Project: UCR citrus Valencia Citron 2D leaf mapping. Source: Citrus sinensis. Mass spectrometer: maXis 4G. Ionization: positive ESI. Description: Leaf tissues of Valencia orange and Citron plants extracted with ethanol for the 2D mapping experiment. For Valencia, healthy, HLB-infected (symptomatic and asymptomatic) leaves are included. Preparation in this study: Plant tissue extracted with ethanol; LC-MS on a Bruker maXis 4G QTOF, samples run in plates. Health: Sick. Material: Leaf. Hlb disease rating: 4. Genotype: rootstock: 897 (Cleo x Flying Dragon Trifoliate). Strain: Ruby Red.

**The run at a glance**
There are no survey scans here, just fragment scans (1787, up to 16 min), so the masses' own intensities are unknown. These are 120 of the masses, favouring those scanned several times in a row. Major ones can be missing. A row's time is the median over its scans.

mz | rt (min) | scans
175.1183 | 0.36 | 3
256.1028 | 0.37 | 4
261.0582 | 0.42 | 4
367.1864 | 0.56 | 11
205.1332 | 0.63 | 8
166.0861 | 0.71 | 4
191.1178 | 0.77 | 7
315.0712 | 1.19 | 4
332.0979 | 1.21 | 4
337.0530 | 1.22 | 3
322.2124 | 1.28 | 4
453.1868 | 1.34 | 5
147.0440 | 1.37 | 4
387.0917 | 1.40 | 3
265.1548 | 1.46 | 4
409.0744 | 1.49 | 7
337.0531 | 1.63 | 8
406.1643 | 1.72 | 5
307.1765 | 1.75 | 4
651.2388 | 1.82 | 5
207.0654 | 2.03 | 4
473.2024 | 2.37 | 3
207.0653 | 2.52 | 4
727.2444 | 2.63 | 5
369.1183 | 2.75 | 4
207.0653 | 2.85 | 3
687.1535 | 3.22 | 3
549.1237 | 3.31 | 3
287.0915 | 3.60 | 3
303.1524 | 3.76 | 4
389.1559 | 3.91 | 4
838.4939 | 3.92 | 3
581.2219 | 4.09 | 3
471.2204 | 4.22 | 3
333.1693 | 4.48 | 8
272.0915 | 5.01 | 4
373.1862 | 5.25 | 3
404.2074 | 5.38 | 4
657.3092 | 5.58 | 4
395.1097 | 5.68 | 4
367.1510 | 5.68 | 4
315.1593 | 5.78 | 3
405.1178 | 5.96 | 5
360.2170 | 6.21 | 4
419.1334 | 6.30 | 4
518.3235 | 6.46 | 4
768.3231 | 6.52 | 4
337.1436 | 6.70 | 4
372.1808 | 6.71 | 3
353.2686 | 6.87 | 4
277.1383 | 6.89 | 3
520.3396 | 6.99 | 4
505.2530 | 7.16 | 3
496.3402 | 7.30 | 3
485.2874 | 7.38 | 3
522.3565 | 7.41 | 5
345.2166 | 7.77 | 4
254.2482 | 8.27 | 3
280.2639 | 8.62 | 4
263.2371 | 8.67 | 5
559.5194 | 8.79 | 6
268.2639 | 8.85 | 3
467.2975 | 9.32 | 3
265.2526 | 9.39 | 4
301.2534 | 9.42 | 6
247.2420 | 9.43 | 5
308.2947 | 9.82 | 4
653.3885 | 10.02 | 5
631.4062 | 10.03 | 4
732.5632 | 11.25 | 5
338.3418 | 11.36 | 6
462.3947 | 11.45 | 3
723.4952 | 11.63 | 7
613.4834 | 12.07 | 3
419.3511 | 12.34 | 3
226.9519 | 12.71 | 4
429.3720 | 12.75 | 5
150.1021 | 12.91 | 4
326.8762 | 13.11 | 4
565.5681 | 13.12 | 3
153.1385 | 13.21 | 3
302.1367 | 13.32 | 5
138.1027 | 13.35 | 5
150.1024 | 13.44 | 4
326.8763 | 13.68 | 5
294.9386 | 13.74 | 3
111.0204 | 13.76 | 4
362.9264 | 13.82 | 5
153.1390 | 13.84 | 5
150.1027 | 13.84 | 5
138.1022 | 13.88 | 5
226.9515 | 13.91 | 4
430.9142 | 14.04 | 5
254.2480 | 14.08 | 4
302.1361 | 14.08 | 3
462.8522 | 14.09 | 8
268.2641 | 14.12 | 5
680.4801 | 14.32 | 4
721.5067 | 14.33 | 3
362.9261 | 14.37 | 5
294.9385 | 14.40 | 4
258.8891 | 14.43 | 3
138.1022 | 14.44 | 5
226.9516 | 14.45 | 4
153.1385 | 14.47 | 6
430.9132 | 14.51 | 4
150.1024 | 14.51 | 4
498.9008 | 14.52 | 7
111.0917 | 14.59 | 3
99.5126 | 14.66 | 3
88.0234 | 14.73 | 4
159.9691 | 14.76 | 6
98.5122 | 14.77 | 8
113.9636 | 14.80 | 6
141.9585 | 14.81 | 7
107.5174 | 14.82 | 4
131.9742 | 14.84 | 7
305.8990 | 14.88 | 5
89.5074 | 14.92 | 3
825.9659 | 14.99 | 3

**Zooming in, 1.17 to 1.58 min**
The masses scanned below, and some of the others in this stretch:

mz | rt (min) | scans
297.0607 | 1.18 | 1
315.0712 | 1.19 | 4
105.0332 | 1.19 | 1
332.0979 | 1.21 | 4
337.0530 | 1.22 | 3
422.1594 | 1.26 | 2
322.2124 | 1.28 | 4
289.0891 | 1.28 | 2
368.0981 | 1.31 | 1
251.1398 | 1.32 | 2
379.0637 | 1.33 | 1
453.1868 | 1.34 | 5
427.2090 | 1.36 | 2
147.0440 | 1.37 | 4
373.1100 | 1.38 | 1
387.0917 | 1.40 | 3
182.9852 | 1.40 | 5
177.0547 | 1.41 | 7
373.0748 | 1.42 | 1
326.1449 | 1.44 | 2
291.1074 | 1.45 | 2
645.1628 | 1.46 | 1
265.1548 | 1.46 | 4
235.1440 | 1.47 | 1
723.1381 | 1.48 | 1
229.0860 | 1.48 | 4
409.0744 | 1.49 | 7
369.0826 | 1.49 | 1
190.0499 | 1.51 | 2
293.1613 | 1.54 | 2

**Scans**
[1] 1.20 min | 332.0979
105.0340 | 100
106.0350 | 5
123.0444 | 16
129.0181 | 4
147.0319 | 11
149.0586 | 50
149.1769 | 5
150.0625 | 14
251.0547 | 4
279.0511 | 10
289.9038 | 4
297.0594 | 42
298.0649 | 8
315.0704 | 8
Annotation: Ion C13H18NO9+, likely [M+NH4]+ of C13H14O9; structure open. (p = 0.95).
Assigned peaks: 105.0340 = C7H5O+; 123.0444 = C7H7O2+; 129.0181 = C5H5O4+; 251.0547 = C12H11O6+; 279.0511 = C13H11O7+ (2 H2O + NH3 lost); 315.0704 = C13H15O9+ (NH3 lost)
Candidates for C13H14O9 [M+NH4]+, with the chance of each: 2-benzoyloxy-3,4,5-trihydroxyhexanedioic acid, O=C(OC(C(=O)O)C(O)C(O)C(O)C(=O)O)c1ccccc1: 50%; O=C(OC(C(O)C(=O)O)C(O)C(O)C(=O)O)c1ccccc1 (in silico): 4%; none of these: 46%

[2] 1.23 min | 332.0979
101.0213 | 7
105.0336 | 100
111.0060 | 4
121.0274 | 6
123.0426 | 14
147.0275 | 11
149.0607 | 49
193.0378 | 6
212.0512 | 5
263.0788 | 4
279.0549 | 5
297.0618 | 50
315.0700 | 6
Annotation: Ion C13H18NO9+, likely [M+NH4]+ of C13H14O9; structure open. (p = 0.95).
Assigned peaks: 105.0336 = C7H5O+; 149.0607 = C9H9O2+ (C4H9NO7 lost); 297.0618 = C13H13O8+ (H2O + NH3 lost)
Candidates for C13H14O9 [M+NH4]+, with the chance of each: 2-benzoyloxy-3,4,5-trihydroxyhexanedioic acid, O=C(OC(C(=O)O)C(O)C(O)C(O)C(=O)O)c1ccccc1: 50%; O=C(OC(C(O)C(=O)O)C(O)C(O)C(=O)O)c1ccccc1 (in silico): 4%; none of these: 46%

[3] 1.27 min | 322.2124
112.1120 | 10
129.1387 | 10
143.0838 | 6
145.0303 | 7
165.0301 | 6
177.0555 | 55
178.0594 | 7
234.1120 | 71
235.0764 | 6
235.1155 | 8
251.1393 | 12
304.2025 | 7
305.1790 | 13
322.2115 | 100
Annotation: Ion C17H28N3O3+, likely [M+H]+ of C17H27N3O3; structure open. (p = 0.95).
Assigned peaks: 112.1120 = C7H14N+; 129.1387 = C7H17N2+ (C10H11NO3 lost); 165.0301 = C7H5N2O3+ (C10H23N lost); 177.0555 = C10H9O3+ (C7H19N3 lost); 234.1120 = C13H16NO3+ (C4H12N2 lost); 251.1393 = C13H19N2O3+ (C4H9N lost); 304.2025 = C17H26N3O2+ (H2O lost); 322.2115 = precursor
Candidates for C17H27N3O3 [M+H]+, with the chance of each: COc1cc(C=CC(=O)NCCCNCCCCN)ccc1O (in silico): 18%; COc1cc(C=CC(=O)NCCCCNCCCN)ccc1O: 15%; none of these: 67%

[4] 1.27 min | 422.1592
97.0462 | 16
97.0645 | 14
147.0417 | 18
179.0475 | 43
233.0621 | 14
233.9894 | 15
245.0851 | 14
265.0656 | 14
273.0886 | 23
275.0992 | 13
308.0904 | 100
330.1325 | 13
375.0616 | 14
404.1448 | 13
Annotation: Ion C16H28N3O8S+, likely [M+H]+ of C16H27N3O8S; structure open. A better scan would help confirm this. (p = 0.78).
Assigned peaks: 97.0645 = C6H9O+; 245.0851 = C11H17O4S+ (C5H11N3O4 lost); 308.0904 = C10H18N3O6S+ (C6H10O2 lost); 330.1325 = C10H24N3O7S+ (C6H4O lost)

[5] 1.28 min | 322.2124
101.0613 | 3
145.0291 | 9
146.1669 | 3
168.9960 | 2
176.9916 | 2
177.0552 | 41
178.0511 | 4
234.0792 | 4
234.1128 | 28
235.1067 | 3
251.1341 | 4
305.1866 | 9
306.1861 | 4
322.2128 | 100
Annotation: Ion C17H28N3O3+, likely [M+H]+ of C17H27N3O3; structure open. A better scan would help confirm this. (p = 0.91).
Assigned peaks: 145.0291 = C9H5O2+; 177.0552 = C10H9O3+ (C7H19N3 lost); 178.0511 = C9H8NO3+ (C8H20N2 lost); 234.1128 = C13H16NO3+ (C4H12N2 lost); 305.1866 = C17H25N2O3+ (NH3 lost); 322.2128 = precursor
Candidates for C17H27N3O3 [M+H]+, with the chance of each: COc1cc(C=CC(=O)NCCCCNCCCN)ccc1O: 17%; COc1cc(C=CC(=O)NCCCNCCCCN)ccc1O (in silico): 10%; none of these: 73%

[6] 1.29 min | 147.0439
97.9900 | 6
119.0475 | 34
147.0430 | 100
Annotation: Tentative composition C9H7O2+. A better scan would help confirm this.

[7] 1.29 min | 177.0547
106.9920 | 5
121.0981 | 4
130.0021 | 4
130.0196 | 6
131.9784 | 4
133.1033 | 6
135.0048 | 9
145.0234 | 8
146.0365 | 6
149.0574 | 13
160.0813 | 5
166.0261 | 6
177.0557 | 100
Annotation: Tentative composition C10H9O3+.

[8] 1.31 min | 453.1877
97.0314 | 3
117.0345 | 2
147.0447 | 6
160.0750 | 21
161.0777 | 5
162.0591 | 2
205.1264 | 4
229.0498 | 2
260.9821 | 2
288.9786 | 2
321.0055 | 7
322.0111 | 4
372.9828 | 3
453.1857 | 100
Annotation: Ion formula C21H29N2O9+; adduct and structure open. A better scan would help confirm this.

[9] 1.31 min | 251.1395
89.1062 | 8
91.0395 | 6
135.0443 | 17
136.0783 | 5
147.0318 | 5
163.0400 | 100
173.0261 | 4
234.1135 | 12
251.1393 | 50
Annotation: Ion C13H19N2O3+, likely [M+H]+ of C13H18N2O3; structure open. A better scan would help confirm this. (p = 0.79).
Assigned peaks: 91.0395 = C3H7O3+ (C10H12N2 lost); 135.0443 = C8H7O2+ (C5H12N2O lost); 163.0400 = C9H7O3+ (C4H12N2 lost); 234.1135 = C13H16NO3+ (NH3 lost); 251.1393 = precursor
Candidates for C13H18N2O3 [M+H]+, with the chance of each: Caffeoyl putrescin, NCCCCNC(=O)C=Cc1ccc(O)c(O)c1: 26%; none of these: 74%

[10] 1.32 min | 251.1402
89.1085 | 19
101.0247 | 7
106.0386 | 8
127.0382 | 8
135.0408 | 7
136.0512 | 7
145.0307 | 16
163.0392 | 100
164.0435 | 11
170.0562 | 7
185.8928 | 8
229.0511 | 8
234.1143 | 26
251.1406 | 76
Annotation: Mass differences fit NH3 to 234.1143. No formula scored well. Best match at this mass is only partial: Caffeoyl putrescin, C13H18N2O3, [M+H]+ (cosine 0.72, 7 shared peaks).

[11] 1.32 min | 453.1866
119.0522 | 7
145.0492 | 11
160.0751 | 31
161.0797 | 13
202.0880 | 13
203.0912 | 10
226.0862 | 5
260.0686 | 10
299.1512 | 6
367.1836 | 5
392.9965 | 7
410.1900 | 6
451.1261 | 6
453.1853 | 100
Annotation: Ion formula C21H29N2O9+; adduct and structure open. A better scan would help confirm this.

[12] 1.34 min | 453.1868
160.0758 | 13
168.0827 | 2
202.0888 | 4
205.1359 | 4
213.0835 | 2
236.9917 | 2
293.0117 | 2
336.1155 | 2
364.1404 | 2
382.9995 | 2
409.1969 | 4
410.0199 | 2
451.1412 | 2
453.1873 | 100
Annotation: Ion formula C21H29N2O9+; adduct and structure open. A better scan would help confirm this.

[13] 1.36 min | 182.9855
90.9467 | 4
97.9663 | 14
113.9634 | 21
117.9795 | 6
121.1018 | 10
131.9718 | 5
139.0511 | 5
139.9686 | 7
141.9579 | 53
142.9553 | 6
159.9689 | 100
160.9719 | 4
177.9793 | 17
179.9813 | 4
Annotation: Reads as inorganic or metal-containing ion. (p = 0.80)

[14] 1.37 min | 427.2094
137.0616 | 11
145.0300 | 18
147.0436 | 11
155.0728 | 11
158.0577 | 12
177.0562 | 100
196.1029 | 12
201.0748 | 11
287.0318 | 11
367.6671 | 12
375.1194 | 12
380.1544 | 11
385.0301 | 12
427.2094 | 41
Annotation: Tentative composition C23H32NaO6+.

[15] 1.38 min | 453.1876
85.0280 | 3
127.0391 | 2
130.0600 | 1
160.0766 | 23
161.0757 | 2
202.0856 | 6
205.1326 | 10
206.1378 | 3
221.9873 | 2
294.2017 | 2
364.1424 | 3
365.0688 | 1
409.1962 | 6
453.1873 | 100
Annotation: Ion C21H29N2O9+, likely [M+H]+ of C21H28N2O9; structure open. A better scan would help confirm this. (p = 0.80).
Assigned peaks: 85.0280 = C4H5O2+; 127.0391 = C6H7O3+; 160.0766 = C10H10NO+; 202.0856 = C12H12NO2+; 221.9873 = C5H4NO9+; 364.1424 = C21H20N2O4+•; 409.1962 = C20H29N2O7+ (CO2 lost); 453.1873 = precursor

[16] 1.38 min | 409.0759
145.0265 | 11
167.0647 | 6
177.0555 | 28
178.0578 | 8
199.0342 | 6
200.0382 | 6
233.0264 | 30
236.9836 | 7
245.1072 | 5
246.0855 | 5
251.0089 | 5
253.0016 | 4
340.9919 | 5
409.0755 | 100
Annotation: Tentative composition C16H18NaO11+. A better scan would help confirm this.

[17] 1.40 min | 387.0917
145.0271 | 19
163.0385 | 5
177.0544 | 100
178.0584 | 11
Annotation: [M+H]+ of C16H18O11, probably O-Feruloylgalactaric acid, COc1cc(C=CC(=O)OC(C(=O)O)C(O)C(O)C(O)C(=O)O)ccc1O. This ion alone may not settle the call. (p = 0.74).
Assigned peaks: 163.0385 = C9H7O3+ caffeoyl acylium; 177.0544 = C10H9O3+ feruloyl acylium

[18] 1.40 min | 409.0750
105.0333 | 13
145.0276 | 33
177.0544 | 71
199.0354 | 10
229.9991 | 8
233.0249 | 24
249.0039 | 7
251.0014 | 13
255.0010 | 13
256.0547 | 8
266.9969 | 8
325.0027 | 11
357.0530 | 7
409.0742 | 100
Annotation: [M+Na]+ of C16H18O11, probably O-Feruloylgalactaric acid, COc1cc(C=CC(=O)OC(C(=O)O)C(O)C(O)C(O)C(=O)O)ccc1O. (p = 0.79). Likely class: Organooxygen compounds. A better scan would help confirm this.
Assigned peaks: 105.0333 = C7H5O+; 145.0276 = C9H5O2+; 177.0544 = C10H9O3+ feruloyl acylium; 409.0742 = precursor
Candidates for C16H18O11 [M+Na]+, with the chance of each: O-Feruloylgalactaric acid, COc1cc(C=CC(=O)OC(C(=O)O)C(O)C(O)C(O)C(=O)O)ccc1O: 79%; none of these: 21%

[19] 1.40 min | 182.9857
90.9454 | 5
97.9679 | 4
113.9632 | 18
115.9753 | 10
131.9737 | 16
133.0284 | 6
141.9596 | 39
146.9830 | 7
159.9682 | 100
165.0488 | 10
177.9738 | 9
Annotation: Reads as inorganic or metal-containing ion. (p = 0.80)

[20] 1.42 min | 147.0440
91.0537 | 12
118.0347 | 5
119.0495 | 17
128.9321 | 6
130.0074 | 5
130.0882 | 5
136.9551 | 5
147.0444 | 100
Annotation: Ion formula C9H7O2+; adduct and structure open. (p = 1.00).
Assigned peaks: 91.0537 = C7H7+ (C2O2 lost); 119.0495 = C8H7O+ (CO lost); 147.0444 = precursor

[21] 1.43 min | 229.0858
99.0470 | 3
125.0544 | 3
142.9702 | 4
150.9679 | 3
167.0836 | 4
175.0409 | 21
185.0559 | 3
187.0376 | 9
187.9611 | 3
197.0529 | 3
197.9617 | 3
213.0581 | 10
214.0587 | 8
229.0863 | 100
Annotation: Tentative composition C14H13O3+.

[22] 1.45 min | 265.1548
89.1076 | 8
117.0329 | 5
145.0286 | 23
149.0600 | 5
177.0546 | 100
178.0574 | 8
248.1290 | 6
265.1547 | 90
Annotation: Putatively Feruloylputrescine (C14H20N2O3, [M+H]+): COc1cc(C=CC(=O)NCCCCN)ccc1O.
Assigned peaks: 89.1076 = C4H13N2+ (C10H8O3 lost); 117.0329 = C8H5O+ (C6H16N2O2 lost); 145.0286 = C9H5O2+; 149.0600 = C9H9O2+ (C5H12N2O lost); 177.0546 = C10H9O3+ feruloyl acylium; 248.1290 = C14H18NO3+ (NH3 lost); 265.1547 = precursor

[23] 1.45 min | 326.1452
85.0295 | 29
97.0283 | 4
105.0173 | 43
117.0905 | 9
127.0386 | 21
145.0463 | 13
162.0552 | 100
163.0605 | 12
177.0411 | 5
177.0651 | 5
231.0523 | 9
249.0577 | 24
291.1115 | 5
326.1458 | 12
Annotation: Tentative composition C12H24NO9+. A better scan would help confirm this. (p = 0.85).
Assigned peaks: 85.0295 = C4H5O2+; 97.0283 = C5H5O2+; 117.0905 = C6H13O2+; 127.0386 = C6H7O3+; 162.0552 = C9H8NO2+; 326.1458 = precursor

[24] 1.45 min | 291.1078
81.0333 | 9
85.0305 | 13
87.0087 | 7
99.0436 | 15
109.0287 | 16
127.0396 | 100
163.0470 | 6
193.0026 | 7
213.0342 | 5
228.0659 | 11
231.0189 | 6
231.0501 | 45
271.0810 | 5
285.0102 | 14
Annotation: Ion formula C12H19O8+; adduct and structure open. A better scan would help confirm this. (p = 0.93).
Assigned peaks: 81.0333 = C5H5O+; 87.0087 = C3H3O3+; 99.0436 = C5H7O2+ (C7H12O6 lost); 109.0287 = C6H5O2+ (C6H14O6 lost); 127.0396 = C6H7O3+ (C6H12O5 lost); 231.0501 = C9H11O7+ (C3H8O lost)

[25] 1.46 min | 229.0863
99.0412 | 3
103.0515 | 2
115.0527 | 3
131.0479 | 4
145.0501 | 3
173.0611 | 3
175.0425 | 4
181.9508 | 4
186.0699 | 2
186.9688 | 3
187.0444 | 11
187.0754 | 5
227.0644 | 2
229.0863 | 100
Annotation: Ion formula C14H13O3+; adduct and structure open. A better scan would help confirm this.

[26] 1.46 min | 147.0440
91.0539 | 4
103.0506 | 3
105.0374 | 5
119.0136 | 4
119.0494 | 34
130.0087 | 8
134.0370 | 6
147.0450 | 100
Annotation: Ion formula C9H7O2+; adduct and structure open. (p = 0.99).
Assigned peaks: 91.0539 = C7H7+ (C2O2 lost); 119.0494 = C8H7O+ (CO lost); 134.0370 = C8H6O2+•; 147.0450 = precursor

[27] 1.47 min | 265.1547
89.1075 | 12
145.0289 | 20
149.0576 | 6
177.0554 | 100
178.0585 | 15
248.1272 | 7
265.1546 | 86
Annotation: Level 2: Feruloylputrescine | C14H20N2O3 | [M+H]+ | COc1cc(C=CC(=O)NCCCCN)ccc1O.
Assigned peaks: 89.1075 = C4H13N2+ (C10H8O3 lost); 145.0289 = C9H5O2+; 177.0554 = C10H9O3+ feruloyl acylium; 265.1546 = precursor

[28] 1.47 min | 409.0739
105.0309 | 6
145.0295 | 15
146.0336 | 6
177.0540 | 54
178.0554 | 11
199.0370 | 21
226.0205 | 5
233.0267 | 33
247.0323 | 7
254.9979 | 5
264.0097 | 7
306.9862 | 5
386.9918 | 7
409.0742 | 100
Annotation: [M+Na]+ of C16H18O11, probably O-Feruloylgalactaric acid, COc1cc(C=CC(=O)OC(C(=O)O)C(O)C(O)C(O)C(=O)O)ccc1O. (p = 0.80). Likely class: Organooxygen compounds. A better scan would help confirm this.
Assigned peaks: 105.0309 = C5H6NaO+; 145.0295 = C9H5O2+; 177.0540 = C10H9O3+ feruloyl acylium; 199.0370 = C10H8NaO3+; 233.0267 = C6H10NaO8+ (C10H8O3 lost); 254.9979 = C6H7O11+ (C10H11Na lost); 409.0742 = precursor
Candidates for C16H18O11 [M+Na]+, with the chance of each: O-Feruloylgalactaric acid, COc1cc(C=CC(=O)OC(C(=O)O)C(O)C(O)C(O)C(=O)O)ccc1O: 80%; none of these: 20%

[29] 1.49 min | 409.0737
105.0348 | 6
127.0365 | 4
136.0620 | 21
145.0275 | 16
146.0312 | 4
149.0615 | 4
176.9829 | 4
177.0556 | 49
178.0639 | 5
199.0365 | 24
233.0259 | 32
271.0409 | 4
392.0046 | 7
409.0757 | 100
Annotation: Ion formula C16H18NaO11+; adduct and structure open. A better scan would help confirm this.

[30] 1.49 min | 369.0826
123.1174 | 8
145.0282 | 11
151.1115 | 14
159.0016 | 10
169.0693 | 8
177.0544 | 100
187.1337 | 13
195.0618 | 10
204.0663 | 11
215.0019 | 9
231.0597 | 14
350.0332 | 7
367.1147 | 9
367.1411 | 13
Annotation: By mass alone: 151.1115 C10H15O+, 123.1174 C9H15+. No formula scored well. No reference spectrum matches.

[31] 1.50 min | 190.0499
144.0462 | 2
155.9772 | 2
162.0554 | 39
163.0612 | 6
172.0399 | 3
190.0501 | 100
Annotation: Tentatively Kynurenic acid, O=C(O)c1cc(=O)c2ccccc2[nH]1 (C10H7NO3, [M+H]+). A better scan would help confirm this. (p = 0.54).
Assigned peaks: 162.0554 = C9H8NO2+ (CO lost); 172.0399 = C10H6NO2+ (H2O lost); 190.0501 = precursor
Candidates for C10H7NO3 [M+H]+, with the chance of each: Kynurenic acid, O=C(O)c1cc(=O)c2ccccc2[nH]1: 54%; 8-hydroxy-2-quinolinecarboxylic acid, O=C(O)c1ccc2cccc(O)c2n1: 10%; none of these: 36%

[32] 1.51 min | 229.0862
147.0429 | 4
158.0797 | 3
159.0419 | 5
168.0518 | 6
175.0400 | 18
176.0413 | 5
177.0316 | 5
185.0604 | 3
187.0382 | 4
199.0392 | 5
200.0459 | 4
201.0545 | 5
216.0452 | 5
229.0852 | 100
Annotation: Ion formula C14H13O3+; adduct and structure open.

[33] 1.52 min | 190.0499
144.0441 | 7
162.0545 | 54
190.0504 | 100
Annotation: [M+H]+ of C10H7NO3, probably Kynurenic acid, O=C(O)c1cc(=O)c2ccccc2[nH]1. (p = 0.77). Likely class: Quinolines and derivatives.
Assigned peaks: 144.0441 = C9H6NO+ (CH2O2 lost); 162.0545 = C9H8NO2+ (CO lost); 190.0504 = precursor
Candidates for C10H7NO3 [M+H]+, with the chance of each: Kynurenic acid, O=C(O)c1cc(=O)c2ccccc2[nH]1: 77%; 8-hydroxy-2-quinolinecarboxylic acid, O=C(O)c1ccc2cccc(O)c2n1: 5%; none of these: 18%

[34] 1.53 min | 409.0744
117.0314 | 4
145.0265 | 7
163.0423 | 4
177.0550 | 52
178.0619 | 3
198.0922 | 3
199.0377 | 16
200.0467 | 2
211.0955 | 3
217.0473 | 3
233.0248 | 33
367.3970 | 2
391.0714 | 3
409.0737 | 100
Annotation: [M+Na]+ of C16H18O11, probably O-Feruloylgalactaric acid, COc1cc(C=CC(=O)OC(C(=O)O)C(O)C(O)C(O)C(=O)O)ccc1O. A better scan would help confirm this. (p = 0.80).
Assigned peaks: 117.0314 = C6H6NaO+; 145.0265 = C7H6NaO2+; 177.0550 = C10H9O3+ feruloyl acylium; 199.0377 = C10H8NaO3+; 217.0473 = C10H10NaO4+ (C6H8O7 lost); 409.0737 = precursor
Candidates for C16H18O11 [M+Na]+, with the chance of each: O-Feruloylgalactaric acid, COc1cc(C=CC(=O)OC(C(=O)O)C(O)C(O)C(O)C(=O)O)ccc1O: 80%; none of these: 20%

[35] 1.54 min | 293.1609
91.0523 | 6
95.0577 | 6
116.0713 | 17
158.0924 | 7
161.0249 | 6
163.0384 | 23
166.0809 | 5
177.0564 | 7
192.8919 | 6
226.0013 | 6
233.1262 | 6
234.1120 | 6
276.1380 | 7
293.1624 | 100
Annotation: Tentative composition C14H21N4O3+.

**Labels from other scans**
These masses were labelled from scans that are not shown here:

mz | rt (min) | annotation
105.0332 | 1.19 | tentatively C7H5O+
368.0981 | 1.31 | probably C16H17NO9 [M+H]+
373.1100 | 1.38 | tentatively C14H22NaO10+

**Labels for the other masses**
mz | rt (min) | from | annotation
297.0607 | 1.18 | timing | probably [M+H-H2O]+ of the molecule that gives 332.0979 (C13H14O9)
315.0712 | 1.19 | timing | probably [M+H]+ of the molecule that gives 332.0979 (C13H14O9)
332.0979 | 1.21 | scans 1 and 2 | probably C13H14O9 [M+NH4]+
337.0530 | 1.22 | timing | probably [M+Na]+ of the molecule that gives 332.0979 (C13H14O9)
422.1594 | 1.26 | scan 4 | probably C16H27N3O8S [M+H]+
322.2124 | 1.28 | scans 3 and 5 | probably C17H27N3O3 [M+H]+
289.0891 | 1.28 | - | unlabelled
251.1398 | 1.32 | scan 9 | probably C13H18N2O3 [M+H]+
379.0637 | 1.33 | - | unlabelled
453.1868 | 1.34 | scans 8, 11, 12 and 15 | probably C21H28N2O9 [M+H]+
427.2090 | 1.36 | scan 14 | tentatively C23H32NaO6+
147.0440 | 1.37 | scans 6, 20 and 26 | tentatively C9H7O2+
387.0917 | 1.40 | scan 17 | likely O-Feruloylgalactaric acid, C16H18O11 [M+H]+
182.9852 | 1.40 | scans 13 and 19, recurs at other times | probably an inorganic or metal-containing ion (perhaps background, or a peak's tail)
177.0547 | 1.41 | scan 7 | tentatively C10H9O3+
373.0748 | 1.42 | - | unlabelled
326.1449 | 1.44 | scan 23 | tentatively C12H24NO9+
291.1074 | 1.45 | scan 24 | probably C12H19O8+
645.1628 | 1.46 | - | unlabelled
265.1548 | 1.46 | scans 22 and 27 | putatively Feruloylputrescine, C14H20N2O3 [M+H]+
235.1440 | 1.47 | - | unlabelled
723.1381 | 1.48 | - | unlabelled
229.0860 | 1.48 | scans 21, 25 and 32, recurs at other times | tentatively C14H13O3+ (perhaps background, or a peak's tail)
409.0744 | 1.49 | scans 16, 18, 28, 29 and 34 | likely O-Feruloylgalactaric acid, C16H18O11 [M+Na]+
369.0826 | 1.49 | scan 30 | unlabelled
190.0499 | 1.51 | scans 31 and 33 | likely Kynurenic acid, C10H7NO3 [M+H]+
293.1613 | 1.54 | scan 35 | tentatively C14H21N4O3+

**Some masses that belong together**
- At 1.21 min, 4 masses probably come from one molecule, C13H14O9: 332.0979 [M+NH4]+, 315.0712 [M+H]+, 337.0530 [M+Na]+ and 297.0607 [M+H-H2O]+.